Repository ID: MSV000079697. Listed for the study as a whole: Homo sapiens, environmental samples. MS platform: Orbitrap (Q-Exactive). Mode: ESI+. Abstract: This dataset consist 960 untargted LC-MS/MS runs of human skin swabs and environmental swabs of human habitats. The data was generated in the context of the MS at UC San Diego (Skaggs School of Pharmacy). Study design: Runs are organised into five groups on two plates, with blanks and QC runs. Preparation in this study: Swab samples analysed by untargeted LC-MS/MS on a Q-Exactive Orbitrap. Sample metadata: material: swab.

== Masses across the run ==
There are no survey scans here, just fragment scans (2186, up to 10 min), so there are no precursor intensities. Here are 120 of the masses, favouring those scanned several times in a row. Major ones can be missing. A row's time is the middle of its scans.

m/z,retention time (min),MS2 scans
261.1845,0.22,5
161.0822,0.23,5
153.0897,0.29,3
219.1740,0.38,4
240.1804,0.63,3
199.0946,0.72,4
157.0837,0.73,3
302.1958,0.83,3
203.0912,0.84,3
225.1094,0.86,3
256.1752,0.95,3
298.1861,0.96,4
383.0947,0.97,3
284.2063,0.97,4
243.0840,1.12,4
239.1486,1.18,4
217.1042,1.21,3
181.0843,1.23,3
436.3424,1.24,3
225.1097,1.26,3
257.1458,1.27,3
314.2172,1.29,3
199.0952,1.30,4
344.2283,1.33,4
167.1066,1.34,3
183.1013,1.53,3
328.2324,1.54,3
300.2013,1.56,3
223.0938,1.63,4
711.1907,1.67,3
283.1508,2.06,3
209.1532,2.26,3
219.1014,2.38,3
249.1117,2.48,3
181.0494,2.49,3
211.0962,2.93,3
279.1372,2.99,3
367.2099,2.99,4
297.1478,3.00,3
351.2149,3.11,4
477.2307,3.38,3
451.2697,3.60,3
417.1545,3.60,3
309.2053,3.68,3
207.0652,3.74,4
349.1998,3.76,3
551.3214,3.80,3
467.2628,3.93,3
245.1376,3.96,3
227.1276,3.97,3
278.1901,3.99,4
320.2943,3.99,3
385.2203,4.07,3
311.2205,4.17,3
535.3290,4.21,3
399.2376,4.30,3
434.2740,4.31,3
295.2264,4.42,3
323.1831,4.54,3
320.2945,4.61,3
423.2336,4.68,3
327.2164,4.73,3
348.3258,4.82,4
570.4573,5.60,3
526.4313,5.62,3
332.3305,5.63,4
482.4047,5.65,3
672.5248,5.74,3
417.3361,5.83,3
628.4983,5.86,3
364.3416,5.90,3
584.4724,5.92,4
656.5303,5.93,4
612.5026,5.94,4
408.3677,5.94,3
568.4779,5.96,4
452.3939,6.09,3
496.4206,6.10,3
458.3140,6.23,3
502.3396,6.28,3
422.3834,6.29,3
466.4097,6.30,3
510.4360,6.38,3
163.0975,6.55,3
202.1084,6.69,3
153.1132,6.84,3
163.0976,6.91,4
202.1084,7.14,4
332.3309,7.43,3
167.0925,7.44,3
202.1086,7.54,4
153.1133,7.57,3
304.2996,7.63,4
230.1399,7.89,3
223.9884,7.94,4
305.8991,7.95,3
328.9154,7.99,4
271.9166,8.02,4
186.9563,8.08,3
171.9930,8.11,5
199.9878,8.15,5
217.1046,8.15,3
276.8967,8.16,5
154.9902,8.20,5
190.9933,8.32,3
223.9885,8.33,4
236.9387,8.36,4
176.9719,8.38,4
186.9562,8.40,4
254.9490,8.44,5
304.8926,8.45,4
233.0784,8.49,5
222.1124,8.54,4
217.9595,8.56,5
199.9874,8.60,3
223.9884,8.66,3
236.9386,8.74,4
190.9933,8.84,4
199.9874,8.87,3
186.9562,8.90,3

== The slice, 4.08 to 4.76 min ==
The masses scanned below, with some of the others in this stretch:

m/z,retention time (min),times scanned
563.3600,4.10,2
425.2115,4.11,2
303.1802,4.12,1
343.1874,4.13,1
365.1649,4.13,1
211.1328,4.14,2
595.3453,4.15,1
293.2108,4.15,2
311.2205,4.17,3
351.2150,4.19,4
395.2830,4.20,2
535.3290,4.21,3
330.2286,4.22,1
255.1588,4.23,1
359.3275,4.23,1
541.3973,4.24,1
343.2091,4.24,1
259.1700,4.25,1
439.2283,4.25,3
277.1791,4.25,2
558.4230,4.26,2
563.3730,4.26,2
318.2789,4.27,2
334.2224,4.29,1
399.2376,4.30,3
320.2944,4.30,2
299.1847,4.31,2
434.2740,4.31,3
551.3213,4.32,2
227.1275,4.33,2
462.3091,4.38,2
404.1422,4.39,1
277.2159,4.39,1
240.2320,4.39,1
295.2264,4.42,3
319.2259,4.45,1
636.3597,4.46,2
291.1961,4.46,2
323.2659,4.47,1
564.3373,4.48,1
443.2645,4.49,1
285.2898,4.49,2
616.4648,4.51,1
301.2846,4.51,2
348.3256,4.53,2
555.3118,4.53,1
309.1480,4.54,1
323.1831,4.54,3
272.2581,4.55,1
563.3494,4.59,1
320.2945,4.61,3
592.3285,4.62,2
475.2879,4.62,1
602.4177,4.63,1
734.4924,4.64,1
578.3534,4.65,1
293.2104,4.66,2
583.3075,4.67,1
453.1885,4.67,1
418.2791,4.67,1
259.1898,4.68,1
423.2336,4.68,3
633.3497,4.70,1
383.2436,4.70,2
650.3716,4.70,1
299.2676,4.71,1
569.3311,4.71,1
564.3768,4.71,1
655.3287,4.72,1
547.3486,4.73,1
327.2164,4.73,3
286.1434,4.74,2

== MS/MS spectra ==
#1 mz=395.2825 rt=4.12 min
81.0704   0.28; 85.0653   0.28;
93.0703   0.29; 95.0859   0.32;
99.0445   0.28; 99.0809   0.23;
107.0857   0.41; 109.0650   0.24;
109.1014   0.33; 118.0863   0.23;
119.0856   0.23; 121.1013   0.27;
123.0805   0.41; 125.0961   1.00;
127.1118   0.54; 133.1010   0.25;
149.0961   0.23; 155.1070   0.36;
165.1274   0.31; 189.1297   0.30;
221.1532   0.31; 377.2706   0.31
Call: By mass alone: 155.1070 C9H15O2+, 127.1118 C8H15O+, 125.0961 C8H13O+, 123.0805 C8H11O+, 121.1013 C9H13+, 119.0856 C9H11+, 118.0863 C5H12NO2+, 109.1014 C8H13+, 109.0650 C7H9O+, 107.0857 C8H11+, 99.0809 C6H11O+, 99.0445 C5H7O2+, 95.0859 C7H11+, 93.0703 C7H9+, 85.0653 C5H9O+, 81.0704 C6H9+.

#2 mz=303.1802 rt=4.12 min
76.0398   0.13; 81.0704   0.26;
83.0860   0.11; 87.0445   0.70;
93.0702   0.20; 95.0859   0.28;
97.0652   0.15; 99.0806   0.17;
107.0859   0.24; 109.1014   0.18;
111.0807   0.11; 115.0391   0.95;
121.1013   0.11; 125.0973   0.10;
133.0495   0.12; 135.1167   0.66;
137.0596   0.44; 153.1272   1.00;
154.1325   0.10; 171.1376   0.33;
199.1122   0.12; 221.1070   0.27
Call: Ion C15H27O6+, likely [M+H]+ of C15H26O6; structure open. Estimated probability 0.78.
Fragment ions:
- 199.1122 = C14H15O+
- 171.1376 = C10H19O2+
- 153.1272 = C10H17O+
- 137.0596 = C8H9O2+
- 135.1167 = C10H15+
- 133.0495 = C5H9O4+
- 121.1013 = C9H13+
- 115.0391 = C5H7O3+
- 111.0807 = C7H11O+
- 109.1014 = C8H13+
- 107.0859 = C8H11+
- 99.0806 = C6H11O+
- 97.0652 = C6H9O+
- 95.0859 = C7H11+
- 93.0702 = C7H9+
- 87.0445 = C4H7O2+
- 83.0860 = C6H11+
- 81.0704 = C6H9+

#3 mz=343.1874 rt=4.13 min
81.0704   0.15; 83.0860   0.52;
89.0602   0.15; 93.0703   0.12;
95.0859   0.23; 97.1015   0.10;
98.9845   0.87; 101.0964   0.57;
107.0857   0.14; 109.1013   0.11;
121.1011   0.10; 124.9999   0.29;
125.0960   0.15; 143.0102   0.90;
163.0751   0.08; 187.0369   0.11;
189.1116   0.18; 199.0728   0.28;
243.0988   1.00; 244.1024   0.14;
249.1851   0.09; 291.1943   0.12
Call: Tentatively bis(2-butoxyethyl) 2-hydroxyethyl phosphate, CCCCOCCOP(=O)(OCCO)OCCOCCCC (C14H31O7P, [M+H]+). Estimated probability 0.59. Class: Organic phosphoric acids and derivatives.
Possible structures for C14H31O7P [M+H]+ (probability):
- bis(2-butoxyethyl) 2-hydroxyethyl phosphate, CCCCOCCOP(=O)(OCCO)OCCOCCCC 59%
- CCCCOCCOCCOP(=O)(O)OCCOCCCC (in silico) 5%
- not listed 36%
Fragment ions:
- 243.0988 = C8H20O6P+
- 199.0728 = C6H16O5P+
- 189.1116 = C9H17O4+
- 187.0369 = C4H12O6P+
- 163.0751 = C10H11O2+
- 143.0102 = C2H8O5P+
- 125.0960 = C8H13O+
- 124.9999 = C2H6O4P+
- 121.1011 = C9H13+
- 109.1013 = C8H13+
- 107.0857 = C8H11+
- 101.0964 = C6H13O+
- 98.9845 = H4O4P+
- 97.1015 = C7H13+
- 95.0859 = C7H11+
- 93.0703 = C7H9+
- 89.0602 = C4H9O2+
- 83.0860 = C6H11+
- 81.0704 = C6H9+

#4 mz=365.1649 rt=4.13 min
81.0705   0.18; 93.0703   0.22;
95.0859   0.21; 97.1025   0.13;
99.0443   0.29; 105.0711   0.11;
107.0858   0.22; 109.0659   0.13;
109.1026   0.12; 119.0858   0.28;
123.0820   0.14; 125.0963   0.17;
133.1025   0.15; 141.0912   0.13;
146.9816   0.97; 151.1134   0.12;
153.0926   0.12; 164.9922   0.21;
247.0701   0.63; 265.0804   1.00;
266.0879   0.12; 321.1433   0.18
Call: By mass alone: 141.0912 C8H13O2+, 125.0963 C8H13O+, 119.0858 C9H11+, 107.0858 C8H11+, 99.0443 C5H7O2+, 95.0859 C7H11+, 93.0703 C7H9+, 81.0705 C6H9+.

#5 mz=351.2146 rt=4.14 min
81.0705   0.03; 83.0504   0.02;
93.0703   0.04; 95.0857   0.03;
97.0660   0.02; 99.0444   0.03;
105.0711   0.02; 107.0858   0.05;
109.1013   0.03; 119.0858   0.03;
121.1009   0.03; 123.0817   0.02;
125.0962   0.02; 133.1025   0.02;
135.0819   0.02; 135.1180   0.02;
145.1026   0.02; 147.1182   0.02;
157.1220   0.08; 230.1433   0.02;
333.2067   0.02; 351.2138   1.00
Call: By mass alone: 125.0962 C8H13O+, 121.1009 C9H13+, 119.0858 C9H11+, 109.1013 C8H13+, 107.0858 C8H11+, 99.0444 C5H7O2+, 95.0857 C7H11+, 93.0703 C7H9+, 81.0705 C6H9+.

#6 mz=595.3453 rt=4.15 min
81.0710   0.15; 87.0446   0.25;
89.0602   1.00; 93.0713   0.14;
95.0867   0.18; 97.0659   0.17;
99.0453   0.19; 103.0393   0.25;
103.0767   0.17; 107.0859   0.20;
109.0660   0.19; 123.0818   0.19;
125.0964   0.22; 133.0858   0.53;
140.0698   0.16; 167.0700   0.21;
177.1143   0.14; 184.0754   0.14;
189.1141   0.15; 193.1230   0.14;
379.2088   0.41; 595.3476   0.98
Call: Ion C30H52NaO10+, likely [M+Na]+ of C30H52O10; structure open. A better scan would help confirm this. Estimated probability 0.75.
Fragment ions:
- 595.3476 = precursor
- 379.2088 = C19H32NaO6+
- 193.1230 = C12H17O2+
- 167.0700 = C9H11O3+
- 125.0964 = C8H13O+
- 107.0859 = C8H11+
- 103.0393 = C4H7O3+
- 89.0602 = C4H9O2+
- 87.0446 = C4H7O2+
- 81.0710 = C6H9+

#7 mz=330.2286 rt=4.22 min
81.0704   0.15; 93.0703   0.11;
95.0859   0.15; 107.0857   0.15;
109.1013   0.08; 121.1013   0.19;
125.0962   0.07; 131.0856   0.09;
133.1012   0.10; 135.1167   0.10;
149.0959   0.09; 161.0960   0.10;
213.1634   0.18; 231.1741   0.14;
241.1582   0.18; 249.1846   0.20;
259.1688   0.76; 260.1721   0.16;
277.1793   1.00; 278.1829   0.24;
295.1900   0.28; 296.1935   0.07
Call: Ion C17H32NO5+, likely [M+NH4]+ of C17H28O5; structure open. Estimated probability 0.87.
Fragment ions:
- 295.1900 = C17H27O4+ (loss of H2O + NH3)
- 277.1793 = C17H25O3+ (loss of 2 H2O + NH3)
- 259.1688 = C17H23O2+
- 249.1846 = C16H25O2+
- 241.1582 = C17H21O+
- 231.1741 = C16H23O+
- 213.1634 = C16H21+
- 161.0960 = C11H13O+
- 149.0959 = C10H13O+
- 135.1167 = C10H15+
- 131.0856 = C10H11+
- 125.0962 = C8H13O+
- 121.1013 = C9H13+
- 109.1013 = C8H13+
- 107.0857 = C8H11+
- 95.0859 = C7H11+
- 93.0703 = C7H9+
- 81.0704 = C6H9+

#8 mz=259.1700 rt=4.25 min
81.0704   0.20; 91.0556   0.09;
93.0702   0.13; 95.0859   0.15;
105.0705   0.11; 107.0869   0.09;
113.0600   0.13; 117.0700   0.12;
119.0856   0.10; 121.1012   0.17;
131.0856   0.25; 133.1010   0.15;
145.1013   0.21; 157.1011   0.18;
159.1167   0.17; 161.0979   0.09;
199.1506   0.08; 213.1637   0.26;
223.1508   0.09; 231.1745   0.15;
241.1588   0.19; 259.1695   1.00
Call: Composition C17H23O2+; not identified further. Estimated probability 1.00.
Fragment ions:
- 259.1695 = precursor
- 241.1588 = C17H21O+ (loss of H2O)
- 231.1745 = C16H23O+ (loss of CO)
- 213.1637 = C16H21+ (loss of CH2O2)
- 159.1167 = C12H15+
- 157.1011 = C12H13+
- 145.1013 = C11H13+
- 131.0856 = C10H11+
- 121.1012 = C9H13+
- 119.0856 = C9H11+
- 117.0700 = C9H9+
- 113.0600 = C6H9O2+
- 105.0705 = C8H9+
- 95.0859 = C7H11+
- 93.0702 = C7H9+
- 81.0704 = C6H9+

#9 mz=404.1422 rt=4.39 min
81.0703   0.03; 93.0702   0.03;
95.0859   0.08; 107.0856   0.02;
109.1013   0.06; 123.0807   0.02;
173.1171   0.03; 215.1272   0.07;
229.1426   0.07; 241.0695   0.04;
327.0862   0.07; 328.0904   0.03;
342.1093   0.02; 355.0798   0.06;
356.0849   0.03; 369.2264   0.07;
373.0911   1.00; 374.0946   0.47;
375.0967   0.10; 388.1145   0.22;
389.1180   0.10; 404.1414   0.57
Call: Ion C21H23O8+, likely [M+H]+ of C21H22O8; structure open. What was isolated is the M+1 isotope of that ion. Estimated probability 0.93.

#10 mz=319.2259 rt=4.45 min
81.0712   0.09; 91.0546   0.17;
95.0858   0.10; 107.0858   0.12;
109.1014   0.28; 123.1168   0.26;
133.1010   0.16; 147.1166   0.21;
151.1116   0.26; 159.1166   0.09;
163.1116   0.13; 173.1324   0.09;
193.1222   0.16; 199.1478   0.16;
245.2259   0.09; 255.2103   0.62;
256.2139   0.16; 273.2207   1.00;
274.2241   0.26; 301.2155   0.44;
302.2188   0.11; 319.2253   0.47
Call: Composition C20H31O3+; not identified further. Estimated probability 1.00. Class: Prenol lipids.
Fragment ions:
- 319.2253 = precursor
- 301.2155 = C20H29O2+ (loss of H2O)
- 273.2207 = C19H29O+ (loss of CH2O2)
- 255.2103 = C19H27+ (loss of CH2O2 + H2O)
- 245.2259 = C18H29+ (loss of C2H2O3)
- 199.1478 = C15H19+
- 193.1222 = C12H17O2+
- 173.1324 = C13H17+
- 163.1116 = C11H15O+
- 159.1166 = C12H15+
- 151.1116 = C10H15O+
- 147.1166 = C11H15+
- 123.1168 = C9H15+
- 109.1014 = C8H13+
- 107.0858 = C8H11+
- 95.0858 = C7H11+
- 91.0546 = C7H7+

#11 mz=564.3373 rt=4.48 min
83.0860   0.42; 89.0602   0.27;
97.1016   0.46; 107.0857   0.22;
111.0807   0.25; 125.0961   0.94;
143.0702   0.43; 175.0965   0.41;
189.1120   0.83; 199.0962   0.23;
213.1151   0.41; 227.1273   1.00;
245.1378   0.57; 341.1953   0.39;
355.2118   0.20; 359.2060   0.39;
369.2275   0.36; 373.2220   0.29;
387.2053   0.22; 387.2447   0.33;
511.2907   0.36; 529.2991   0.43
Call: Composition C27H50NO11+; not identified further. Estimated probability 1.00.
Fragment ions:
- 529.2991 = C27H45O10+ (loss of H2O + NH3)
- 511.2907 = C27H43O9+ (loss of 2 H2O + NH3)
- 373.2220 = C19H33O7+
- 369.2275 = C20H33O6+
- 359.2060 = C18H31O7+
- 355.2118 = C19H31O6+
- 341.1953 = C18H29O6+
- 245.1378 = C12H21O5+
- 227.1273 = C12H19O4+
- 213.1151 = C14H15NO+•
- 199.0962 = C10H15O4+
- 189.1120 = C9H17O4+
- 175.0965 = C8H15O4+
- 143.0702 = C7H11O3+
- 125.0961 = C8H13O+
- 111.0807 = C7H11O+
- 107.0857 = C8H11+
- 97.1016 = C7H13+
- 89.0602 = C4H9O2+
- 83.0860 = C6H11+

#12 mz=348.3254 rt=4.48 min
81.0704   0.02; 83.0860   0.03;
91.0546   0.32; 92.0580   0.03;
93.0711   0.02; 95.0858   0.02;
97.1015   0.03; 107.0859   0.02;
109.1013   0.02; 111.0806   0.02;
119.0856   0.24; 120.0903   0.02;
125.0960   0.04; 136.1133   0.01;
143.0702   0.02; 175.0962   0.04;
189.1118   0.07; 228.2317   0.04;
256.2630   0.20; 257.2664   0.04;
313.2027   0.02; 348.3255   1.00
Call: Ion C23H42NO+, likely [M]+ of C23H42NO; structure open. Estimated probability 0.75. Class: Benzene and substituted derivatives.
Fragment ions:
- 348.3255 = precursor
- 256.2630 = C16H34NO+ (loss of C7H8)
- 228.2317 = C14H30NO+
- 125.0960 = C8H13O+
- 119.0856 = C9H11+
- 111.0806 = C7H11O+
- 109.1013 = C8H13+
- 107.0859 = C8H11+
- 97.1015 = C7H13+
- 95.0858 = C7H11+
- 91.0546 = C7H7+
- 83.0860 = C6H11+
- 81.0704 = C6H9+

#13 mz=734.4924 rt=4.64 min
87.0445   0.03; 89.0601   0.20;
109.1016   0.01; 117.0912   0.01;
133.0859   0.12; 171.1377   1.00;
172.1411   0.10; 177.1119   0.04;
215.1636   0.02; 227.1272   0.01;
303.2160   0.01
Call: [M+NH4]+ of C34H68O15, probably CCCCCCCC(=O)OCCOCCOCCOCCOCCOCCOCCOCCOCCOCCOCCOCCOCCO. Estimated probability 0.73. Class: Fatty Acyls.
Possible structures for C34H68O15 [M+NH4]+ (probability):
- CCCCCCCC(=O)OCCOCCOCCOCCOCCOCCOCCOCCOCCOCCOCCOCCOCCO 73%
- CCCCC(CC)C(=O)OCCOCCOCCOCCOCCOCCOCCOCCOCCOCCOCCOCCOCCO 4%
- not listed 23%
Fragment ions:
- 171.1377 = C10H19O2+ (piece *CCOC(=O)CCCCCCC)
- 89.0601 = C4H9O2+ (piece *CCOCCO)

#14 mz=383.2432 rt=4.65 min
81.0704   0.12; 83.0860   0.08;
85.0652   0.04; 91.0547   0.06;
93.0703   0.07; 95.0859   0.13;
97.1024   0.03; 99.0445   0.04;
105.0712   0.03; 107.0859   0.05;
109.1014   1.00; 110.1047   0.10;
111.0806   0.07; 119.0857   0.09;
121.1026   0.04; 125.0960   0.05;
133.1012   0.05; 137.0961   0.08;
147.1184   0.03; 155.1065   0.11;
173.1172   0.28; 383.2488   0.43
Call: Tentative composition C21H35O6+. Estimated probability 0.73.
Fragment ions:
- 173.1172 = C9H17O3+
- 155.1065 = C9H15O2+
- 137.0961 = C9H13O+
- 125.0960 = C8H13O+
- 119.0857 = C9H11+
- 111.0806 = C7H11O+
- 109.1014 = C8H13+
- 107.0859 = C8H11+
- 99.0445 = C5H7O2+
- 95.0859 = C7H11+
- 93.0703 = C7H9+
- 91.0547 = C7H7+
- 85.0652 = C5H9O+
- 83.0860 = C6H11+
- 81.0704 = C6H9+

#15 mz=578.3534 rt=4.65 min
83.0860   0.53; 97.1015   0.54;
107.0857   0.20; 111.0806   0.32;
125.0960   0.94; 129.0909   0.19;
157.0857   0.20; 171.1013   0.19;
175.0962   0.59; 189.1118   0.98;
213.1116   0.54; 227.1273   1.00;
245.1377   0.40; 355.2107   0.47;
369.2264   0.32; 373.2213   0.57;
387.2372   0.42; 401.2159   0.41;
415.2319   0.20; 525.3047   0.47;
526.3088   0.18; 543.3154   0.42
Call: Tentative composition C28H52NO11+.
Fragment ions:
- 543.3154 = C28H47O10+ (loss of H2O + NH3)
- 525.3047 = C28H45O9+ (loss of 2 H2O + NH3)
- 415.2319 = C21H35O8+
- 401.2159 = C20H33O8+
- 387.2372 = C20H35O7+
- 373.2213 = C19H33O7+
- 369.2264 = C20H33O6+
- 355.2107 = C19H31O6+
- 245.1377 = C12H21O5+
- 227.1273 = C12H19O4+
- 213.1116 = C11H17O4+
- 189.1118 = C9H17O4+
- 175.0962 = C8H15O4+
- 171.1013 = C9H15O3+
- 157.0857 = C8H13O3+
- 129.0909 = C7H13O2+
- 125.0960 = C8H13O+
- 111.0806 = C7H11O+
- 107.0857 = C8H11+
- 97.1015 = C7H13+
- 83.0860 = C6H11+

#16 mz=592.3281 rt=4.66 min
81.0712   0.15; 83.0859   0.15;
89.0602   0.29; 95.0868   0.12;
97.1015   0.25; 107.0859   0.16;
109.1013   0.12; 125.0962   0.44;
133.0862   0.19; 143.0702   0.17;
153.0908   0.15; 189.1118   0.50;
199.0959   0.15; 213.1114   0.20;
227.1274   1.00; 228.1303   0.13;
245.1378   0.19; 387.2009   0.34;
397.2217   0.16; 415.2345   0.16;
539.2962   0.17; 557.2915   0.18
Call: Tentative composition C28H50NO12+.
Fragment ions:
- 415.2345 = C21H35O8+
- 397.2217 = C21H33O7+
- 387.2009 = C19H31O8+
- 245.1378 = C12H21O5+
- 227.1274 = C12H19O4+
- 213.1114 = C11H17O4+
- 199.0959 = C10H15O4+
- 189.1118 = C9H17O4+
- 153.0908 = C9H13O2+
- 143.0702 = C7H11O3+
- 125.0962 = C8H13O+
- 109.1013 = C8H13+
- 107.0859 = C8H11+
- 97.1015 = C7H13+
- 89.0602 = C4H9O2+
- 83.0859 = C6H11+

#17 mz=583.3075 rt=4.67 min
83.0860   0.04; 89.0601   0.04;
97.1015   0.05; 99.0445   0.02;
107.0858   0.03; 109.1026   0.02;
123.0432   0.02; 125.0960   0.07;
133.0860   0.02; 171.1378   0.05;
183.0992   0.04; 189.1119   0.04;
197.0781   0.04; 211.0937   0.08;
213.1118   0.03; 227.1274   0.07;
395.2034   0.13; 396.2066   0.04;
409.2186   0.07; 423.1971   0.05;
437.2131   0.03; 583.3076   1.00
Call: Tentative composition C28H48NaO11+. Estimated probability 0.57.
Fragment ions:
- 583.3076 = precursor
- 437.2131 = C21H34NaO8+
- 409.2186 = C20H34NaO7+
- 395.2034 = C19H32NaO7+
- 227.1274 = C12H19O4+
- 213.1118 = C11H17O4+
- 211.0937 = C9H16NaO4+
- 197.0781 = C8H14NaO4+
- 189.1119 = C9H17O4+
- 183.0992 = C8H16NaO3+
- 171.1378 = C10H19O2+
- 125.0960 = C8H13O+
- 107.0858 = C8H11+
- 99.0445 = C5H7O2+
- 97.1015 = C7H13+
- 89.0601 = C4H9O2+
- 83.0860 = C6H11+

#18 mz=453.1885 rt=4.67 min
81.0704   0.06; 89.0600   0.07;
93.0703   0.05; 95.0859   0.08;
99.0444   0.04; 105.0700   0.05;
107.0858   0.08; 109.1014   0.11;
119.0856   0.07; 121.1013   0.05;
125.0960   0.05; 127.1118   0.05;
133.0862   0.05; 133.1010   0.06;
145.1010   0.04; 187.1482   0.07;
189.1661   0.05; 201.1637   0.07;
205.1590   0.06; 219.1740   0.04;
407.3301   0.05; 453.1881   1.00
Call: By mass alone: 145.1010 C11H13+, 127.1118 C8H15O+, 121.1013 C9H13+, 119.0856 C9H11+, 109.1014 C8H13+, 107.0858 C8H11+, 105.0700 C8H9+, 99.0444 C5H7O2+, 95.0859 C7H11+, 93.0703 C7H9+, 89.0600 C4H9O2+, 81.0704 C6H9+. Commonly read as 89.0600 (polyethylene glycol unit), though other structures fit. Ranked ion formulas (unconfirmed): C26H29O7+ 0.24. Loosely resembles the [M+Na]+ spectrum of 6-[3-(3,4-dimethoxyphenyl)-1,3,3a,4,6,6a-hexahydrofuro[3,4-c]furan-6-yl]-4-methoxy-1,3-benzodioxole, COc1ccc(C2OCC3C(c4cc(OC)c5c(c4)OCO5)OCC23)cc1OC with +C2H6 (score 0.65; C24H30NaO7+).

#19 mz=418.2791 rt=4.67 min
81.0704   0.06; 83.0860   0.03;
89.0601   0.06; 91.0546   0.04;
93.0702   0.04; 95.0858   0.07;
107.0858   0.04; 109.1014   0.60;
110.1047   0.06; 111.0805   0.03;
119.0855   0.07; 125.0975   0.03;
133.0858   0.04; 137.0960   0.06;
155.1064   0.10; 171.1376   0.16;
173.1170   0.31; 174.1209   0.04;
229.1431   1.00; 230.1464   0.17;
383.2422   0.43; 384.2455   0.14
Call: Tentative composition C21H40NO7+.
Fragment ions:
- 383.2422 = C21H35O6+ (loss of H2O + NH3)
- 229.1431 = C12H21O4+
- 173.1170 = C9H17O3+
- 171.1376 = C10H19O2+
- 155.1064 = C9H15O2+
- 137.0960 = C9H13O+
- 119.0855 = C9H11+
- 109.1014 = C8H13+
- 95.0858 = C7H11+
- 93.0702 = C7H9+
- 89.0601 = C4H9O2+
- 81.0704 = C6H9+

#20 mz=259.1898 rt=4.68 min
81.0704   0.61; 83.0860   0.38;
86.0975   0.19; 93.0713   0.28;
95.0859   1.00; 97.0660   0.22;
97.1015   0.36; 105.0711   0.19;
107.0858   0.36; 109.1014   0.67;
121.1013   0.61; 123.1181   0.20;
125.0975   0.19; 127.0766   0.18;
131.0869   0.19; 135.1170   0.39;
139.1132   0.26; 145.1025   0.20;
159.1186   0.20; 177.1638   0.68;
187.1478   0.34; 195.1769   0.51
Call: By mass alone: 109.1014 C8H13+, 97.1015 C7H13+, 95.0859 C7H11+, 83.0860 C6H11+, 81.0704 C6H9+.

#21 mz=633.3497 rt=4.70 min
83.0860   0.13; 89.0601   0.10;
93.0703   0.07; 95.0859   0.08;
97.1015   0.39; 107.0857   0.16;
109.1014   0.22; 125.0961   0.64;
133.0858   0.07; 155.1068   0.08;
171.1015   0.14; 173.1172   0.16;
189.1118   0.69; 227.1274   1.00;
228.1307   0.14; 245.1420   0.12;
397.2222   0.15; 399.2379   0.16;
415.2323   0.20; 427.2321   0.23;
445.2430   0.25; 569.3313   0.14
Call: Tentative composition C31H53O13+. Another ion of the same compound would help confirm this. Estimated probability 0.66.
Fragment ions:
- 569.3313 = C30H49O10+ (loss of CH2O2 + H2O)
- 445.2430 = C22H37O9+
- 427.2321 = C22H35O8+
- 415.2323 = C21H35O8+
- 399.2379 = C21H35O7+
- 397.2222 = C21H33O7+
- 227.1274 = C12H19O4+
- 189.1118 = C9H17O4+
- 173.1172 = C9H17O3+
- 171.1015 = C9H15O3+
- 155.1068 = C9H15O2+
- 125.0961 = C8H13O+
- 109.1014 = C8H13+
- 107.0857 = C8H11+
- 97.1015 = C7H13+
- 95.0859 = C7H11+
- 93.0703 = C7H9+
- 89.0601 = C4H9O2+
- 83.0860 = C6H11+

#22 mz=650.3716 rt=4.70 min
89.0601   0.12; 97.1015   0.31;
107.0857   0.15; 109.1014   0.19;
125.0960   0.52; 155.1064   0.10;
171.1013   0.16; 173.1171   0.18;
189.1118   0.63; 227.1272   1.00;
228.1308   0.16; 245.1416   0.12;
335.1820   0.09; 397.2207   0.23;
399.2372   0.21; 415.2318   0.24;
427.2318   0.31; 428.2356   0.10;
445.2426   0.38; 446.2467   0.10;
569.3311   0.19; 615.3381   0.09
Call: Tentative composition C31H56NO13+.
Fragment ions:
- 615.3381 = C31H51O12+ (loss of H2O + NH3)
- 569.3311 = C30H49O10+
- 445.2426 = C22H37O9+
- 427.2318 = C22H35O8+
- 415.2318 = C21H35O8+
- 399.2372 = C21H35O7+
- 397.2207 = C21H33O7+
- 245.1416 = C15H19NO2+•
- 227.1272 = C12H19O4+
- 189.1118 = C9H17O4+
- 173.1171 = C9H17O3+
- 171.1013 = C9H15O3+
- 155.1064 = C9H15O2+
- 125.0960 = C8H13O+
- 109.1014 = C8H13+
- 107.0857 = C8H11+
- 97.1015 = C7H13+
- 89.0601 = C4H9O2+

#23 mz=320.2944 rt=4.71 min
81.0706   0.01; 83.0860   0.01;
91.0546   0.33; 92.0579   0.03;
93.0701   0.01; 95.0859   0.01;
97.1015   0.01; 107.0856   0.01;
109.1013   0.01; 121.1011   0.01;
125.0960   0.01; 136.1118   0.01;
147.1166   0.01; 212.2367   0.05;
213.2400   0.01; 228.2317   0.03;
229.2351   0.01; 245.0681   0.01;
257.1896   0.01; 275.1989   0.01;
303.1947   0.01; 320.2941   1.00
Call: Ion C21H38NO+, likely [M]+ of C21H38NO; structure open. Estimated probability 0.78. Class: Benzene and substituted derivatives.
Possible structures for C21H38NO [M]+ (probability):
- benzyl-(2-hydroxydodecyl)-dimethylazanium, CCCCCCCCCCC(O)C[N+](C)(C)Cc1ccccc1 41%
- not listed 59%
Fragment ions:
- 320.2941 = precursor
- 228.2317 = C14H30NO+ (loss of C7H8)
- 212.2367 = C14H30N+
- 91.0546 = C7H7+

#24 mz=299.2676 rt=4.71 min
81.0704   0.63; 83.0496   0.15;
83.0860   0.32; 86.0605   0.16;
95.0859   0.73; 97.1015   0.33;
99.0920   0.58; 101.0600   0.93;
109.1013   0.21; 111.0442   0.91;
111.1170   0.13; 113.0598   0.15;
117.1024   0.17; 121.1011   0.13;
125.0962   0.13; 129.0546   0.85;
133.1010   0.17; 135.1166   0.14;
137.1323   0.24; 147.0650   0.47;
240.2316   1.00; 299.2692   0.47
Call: Tentative composition C17H35N2O2+. A better scan would help confirm this. Estimated probability 0.62.
Fragment ions:
- 299.2692 = precursor
- 240.2316 = C15H30NO+ (loss of C2H5NO)
- 137.1323 = C10H17+
- 135.1166 = C10H15+
- 125.0962 = C8H13O+
- 121.1011 = C9H13+
- 117.1024 = C5H13N2O+
- 113.0598 = C6H9O2+
- 111.1170 = C8H15+
- 111.0442 = C6H7O2+
- 109.1013 = C8H13+
- 101.0600 = C5H9O2+
- 99.0920 = C5H11N2+
- 97.1015 = C7H13+
- 95.0859 = C7H11+
- 86.0605 = C4H8NO+
- 83.0860 = C6H11+
- 83.0496 = C5H7O+
- 81.0704 = C6H9+

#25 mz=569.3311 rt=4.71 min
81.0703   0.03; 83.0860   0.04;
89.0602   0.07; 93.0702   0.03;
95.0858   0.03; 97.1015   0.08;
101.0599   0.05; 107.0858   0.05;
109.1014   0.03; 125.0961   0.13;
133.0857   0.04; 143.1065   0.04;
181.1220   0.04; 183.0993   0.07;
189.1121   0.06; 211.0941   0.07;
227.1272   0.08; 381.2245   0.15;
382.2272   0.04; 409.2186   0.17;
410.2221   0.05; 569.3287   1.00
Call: Tentative composition C28H50NaO10+.
Fragment ions:
- 569.3287 = precursor
- 409.2186 = C20H34NaO7+
- 381.2245 = C19H34NaO6+
- 227.1272 = C12H19O4+
- 211.0941 = C9H16NaO4+
- 189.1121 = C9H17O4+
- 183.0993 = C8H16NaO3+
- 181.1220 = C11H17O2+
- 143.1065 = C8H15O2+
- 125.0961 = C8H13O+
- 109.1014 = C8H13+
- 107.0858 = C8H11+
- 101.0599 = C5H9O2+
- 97.1015 = C7H13+
- 95.0858 = C7H11+
- 93.0702 = C7H9+
- 89.0602 = C4H9O2+
- 83.0860 = C6H11+
- 81.0703 = C6H9+

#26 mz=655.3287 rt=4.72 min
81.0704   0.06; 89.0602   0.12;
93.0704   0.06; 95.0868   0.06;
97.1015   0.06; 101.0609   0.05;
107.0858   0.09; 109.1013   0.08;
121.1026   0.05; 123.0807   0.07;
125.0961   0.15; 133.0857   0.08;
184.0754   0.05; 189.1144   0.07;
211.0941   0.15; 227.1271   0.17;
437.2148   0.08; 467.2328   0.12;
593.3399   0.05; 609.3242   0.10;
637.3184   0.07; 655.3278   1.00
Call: Tentative composition C31H52NaO13+.
Fragment ions:
- 655.3278 = precursor
- 637.3184 = C31H50NaO12+ (loss of H2O)
- 609.3242 = C30H50NaO11+ (loss of CH2O2)
- 437.2148 = C21H34NaO8+
- 227.1271 = C12H19O4+
- 211.0941 = C9H16NaO4+
- 125.0961 = C8H13O+
- 123.0807 = C8H11O+
- 109.1013 = C8H13+
- 107.0858 = C8H11+
- 97.1015 = C7H13+
- 93.0704 = C7H9+
- 89.0602 = C4H9O2+
- 81.0704 = C6H9+

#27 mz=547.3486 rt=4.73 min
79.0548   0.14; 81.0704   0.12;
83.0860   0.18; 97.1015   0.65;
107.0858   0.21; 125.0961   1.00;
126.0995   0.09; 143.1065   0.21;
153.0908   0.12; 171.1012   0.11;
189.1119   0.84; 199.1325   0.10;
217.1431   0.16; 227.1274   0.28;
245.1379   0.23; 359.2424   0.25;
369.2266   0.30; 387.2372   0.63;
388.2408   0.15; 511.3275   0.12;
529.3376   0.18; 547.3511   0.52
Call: Ion C28H51O10+, likely [M+H]+ of C28H50O10; structure open. Estimated probability 0.85.
Fragment ions:
- 547.3511 = precursor
- 529.3376 = C28H49O9+ (loss of H2O)
- 511.3275 = C28H47O8+ (loss of 2 H2O)
- 387.2372 = C20H35O7+
- 369.2266 = C20H33O6+
- 359.2424 = C19H35O6+
- 245.1379 = C12H21O5+
- 227.1274 = C12H19O4+
- 217.1431 = C11H21O4+
- 199.1325 = C11H19O3+
- 189.1119 = C9H17O4+
- 171.1012 = C9H15O3+
- 153.0908 = C9H13O2+
- 143.1065 = C8H15O2+
- 125.0961 = C8H13O+
- 107.0858 = C8H11+
- 97.1015 = C7H13+
- 83.0860 = C6H11+
- 81.0704 = C6H9+
- 79.0548 = C6H7+

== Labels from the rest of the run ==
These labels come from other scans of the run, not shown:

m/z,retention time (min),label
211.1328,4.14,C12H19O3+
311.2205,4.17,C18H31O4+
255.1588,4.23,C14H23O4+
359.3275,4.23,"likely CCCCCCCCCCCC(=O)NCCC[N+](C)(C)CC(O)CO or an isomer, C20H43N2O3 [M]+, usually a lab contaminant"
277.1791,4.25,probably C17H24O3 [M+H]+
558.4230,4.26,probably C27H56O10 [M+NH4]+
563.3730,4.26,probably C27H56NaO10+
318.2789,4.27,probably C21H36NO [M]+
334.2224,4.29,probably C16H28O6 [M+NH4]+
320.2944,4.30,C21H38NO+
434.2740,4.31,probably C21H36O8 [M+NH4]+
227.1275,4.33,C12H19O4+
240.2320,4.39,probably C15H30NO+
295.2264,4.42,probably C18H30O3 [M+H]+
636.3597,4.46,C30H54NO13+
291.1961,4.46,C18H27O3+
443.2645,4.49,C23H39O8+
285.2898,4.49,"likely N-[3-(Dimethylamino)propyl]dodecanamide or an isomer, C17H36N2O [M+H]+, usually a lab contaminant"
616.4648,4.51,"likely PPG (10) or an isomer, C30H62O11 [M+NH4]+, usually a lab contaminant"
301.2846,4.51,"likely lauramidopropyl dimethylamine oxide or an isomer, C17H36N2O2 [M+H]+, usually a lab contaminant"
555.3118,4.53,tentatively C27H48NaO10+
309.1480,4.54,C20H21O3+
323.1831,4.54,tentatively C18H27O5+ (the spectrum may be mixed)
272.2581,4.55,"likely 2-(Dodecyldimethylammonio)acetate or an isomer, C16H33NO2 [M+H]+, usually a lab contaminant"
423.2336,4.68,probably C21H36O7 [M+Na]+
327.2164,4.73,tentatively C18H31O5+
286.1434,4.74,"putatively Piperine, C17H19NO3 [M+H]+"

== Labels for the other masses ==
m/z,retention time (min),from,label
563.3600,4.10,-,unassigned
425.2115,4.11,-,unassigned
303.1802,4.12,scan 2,probably C15H26O6 [M+H]+
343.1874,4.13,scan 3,"tentatively bis(2-butoxyethyl) 2-hydroxyethyl phosphate, C14H31O7P [M+H]+, usually a lab contaminant"
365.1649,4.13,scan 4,unassigned
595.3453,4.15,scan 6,probably C30H52O10 [M+Na]+
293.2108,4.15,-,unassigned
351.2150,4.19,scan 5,unassigned
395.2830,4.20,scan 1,unassigned
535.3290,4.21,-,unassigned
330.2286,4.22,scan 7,probably C17H28O5 [M+NH4]+
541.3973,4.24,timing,probably [M+H]+ of the molecule that gives 558.4230 (C27H56O10)
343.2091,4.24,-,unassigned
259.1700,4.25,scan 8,C17H23O2+
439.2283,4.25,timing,probably [M+Na]+ of the molecule that gives 434.2740 (C21H36O8)
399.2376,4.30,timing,probably [M+H-H2O]+ of the molecule that gives 434.2740 (C21H36O8)
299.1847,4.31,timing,probably [M+H-H2O]+ of the molecule that gives 334.2224 (C16H28O6)
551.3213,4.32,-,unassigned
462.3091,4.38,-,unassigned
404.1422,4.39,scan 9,perhaps an isotope peak of C21H23O8+
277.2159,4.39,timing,probably [M+H-H2O]+ of the molecule that gives 295.2264 (C18H30O3)
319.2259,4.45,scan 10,C20H31O3+
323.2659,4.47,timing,"probably [M+Na]+ of the molecule that gives 301.2846 (likely lauramidopropyl dimethylamine oxide or an isomer), usually a lab contaminant"
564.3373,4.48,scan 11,C27H50NO11+
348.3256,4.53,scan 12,probably C23H42NO [M]+
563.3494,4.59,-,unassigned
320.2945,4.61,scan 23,probably C21H38NO [M]+
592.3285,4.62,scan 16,tentatively C28H50NO12+
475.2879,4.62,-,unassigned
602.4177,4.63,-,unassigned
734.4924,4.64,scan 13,"likely CCCCCCCC(=O)OCCOCCOCCOCCOCCOCCOCCOCCOCCOCCOCCOCCOCCO, C34H68O15 [M+NH4]+, usually a lab contaminant"
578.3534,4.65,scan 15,tentatively C28H52NO11+
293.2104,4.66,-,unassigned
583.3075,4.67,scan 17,tentatively C28H48NaO11+
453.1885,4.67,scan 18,unassigned
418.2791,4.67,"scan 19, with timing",probably [M+NH4]+ of the molecule that gives 423.2336 (C21H36O7)
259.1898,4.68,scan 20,unassigned
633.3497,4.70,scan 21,tentatively C31H53O13+
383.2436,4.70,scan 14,tentatively C21H35O6+
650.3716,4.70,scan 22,tentatively C31H56NO13+
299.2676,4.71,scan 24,tentatively C17H35N2O2+
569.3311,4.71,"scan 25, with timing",probably [M+Na]+ of the molecule that gives 547.3486 (C28H50O10)
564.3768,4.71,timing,probably [M+NH4]+ of the molecule that gives 547.3486 (C28H50O10)
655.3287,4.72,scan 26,tentatively C31H52NaO13+
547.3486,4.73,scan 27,probably C28H50O10 [M+H]+

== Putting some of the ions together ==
- At 4.26 min, 2 masses probably come from one molecule, C27H56O10: 558.4230 [M+NH4]+ and 541.3973 [M+H]+.
- At 4.29 min, 2 masses probably come from one molecule, C16H28O6: 334.2224 [M+NH4]+ and 299.1847 [M+H-H2O]+.
- At 4.31 min, 3 masses probably come from one molecule, C21H36O8: 434.2740 [M+NH4]+, 439.2283 [M+Na]+ and 399.2376 [M+H-H2O]+.
- At 4.42 min, 2 masses probably come from one molecule, C18H30O3: 295.2264 [M+H]+ and 277.2159 [M+H-H2O]+.
- At 4.51 min, 2 masses probably come from one molecule, likely lauramidopropyl dimethylamine oxide or an isomer (C17H36N2O2), usually a lab contaminant: 301.2846 [M+H]+ and 323.2659 [M+Na]+.
- At 4.68 min, 2 masses probably come from one molecule, C21H36O7: 423.2336 [M+Na]+ and 418.2791 [M+NH4]+.
- At 4.73 min, 3 masses probably come from one molecule, C28H50O10: 547.3486 [M+H]+, 569.3311 [M+Na]+ and 564.3768 [M+NH4]+.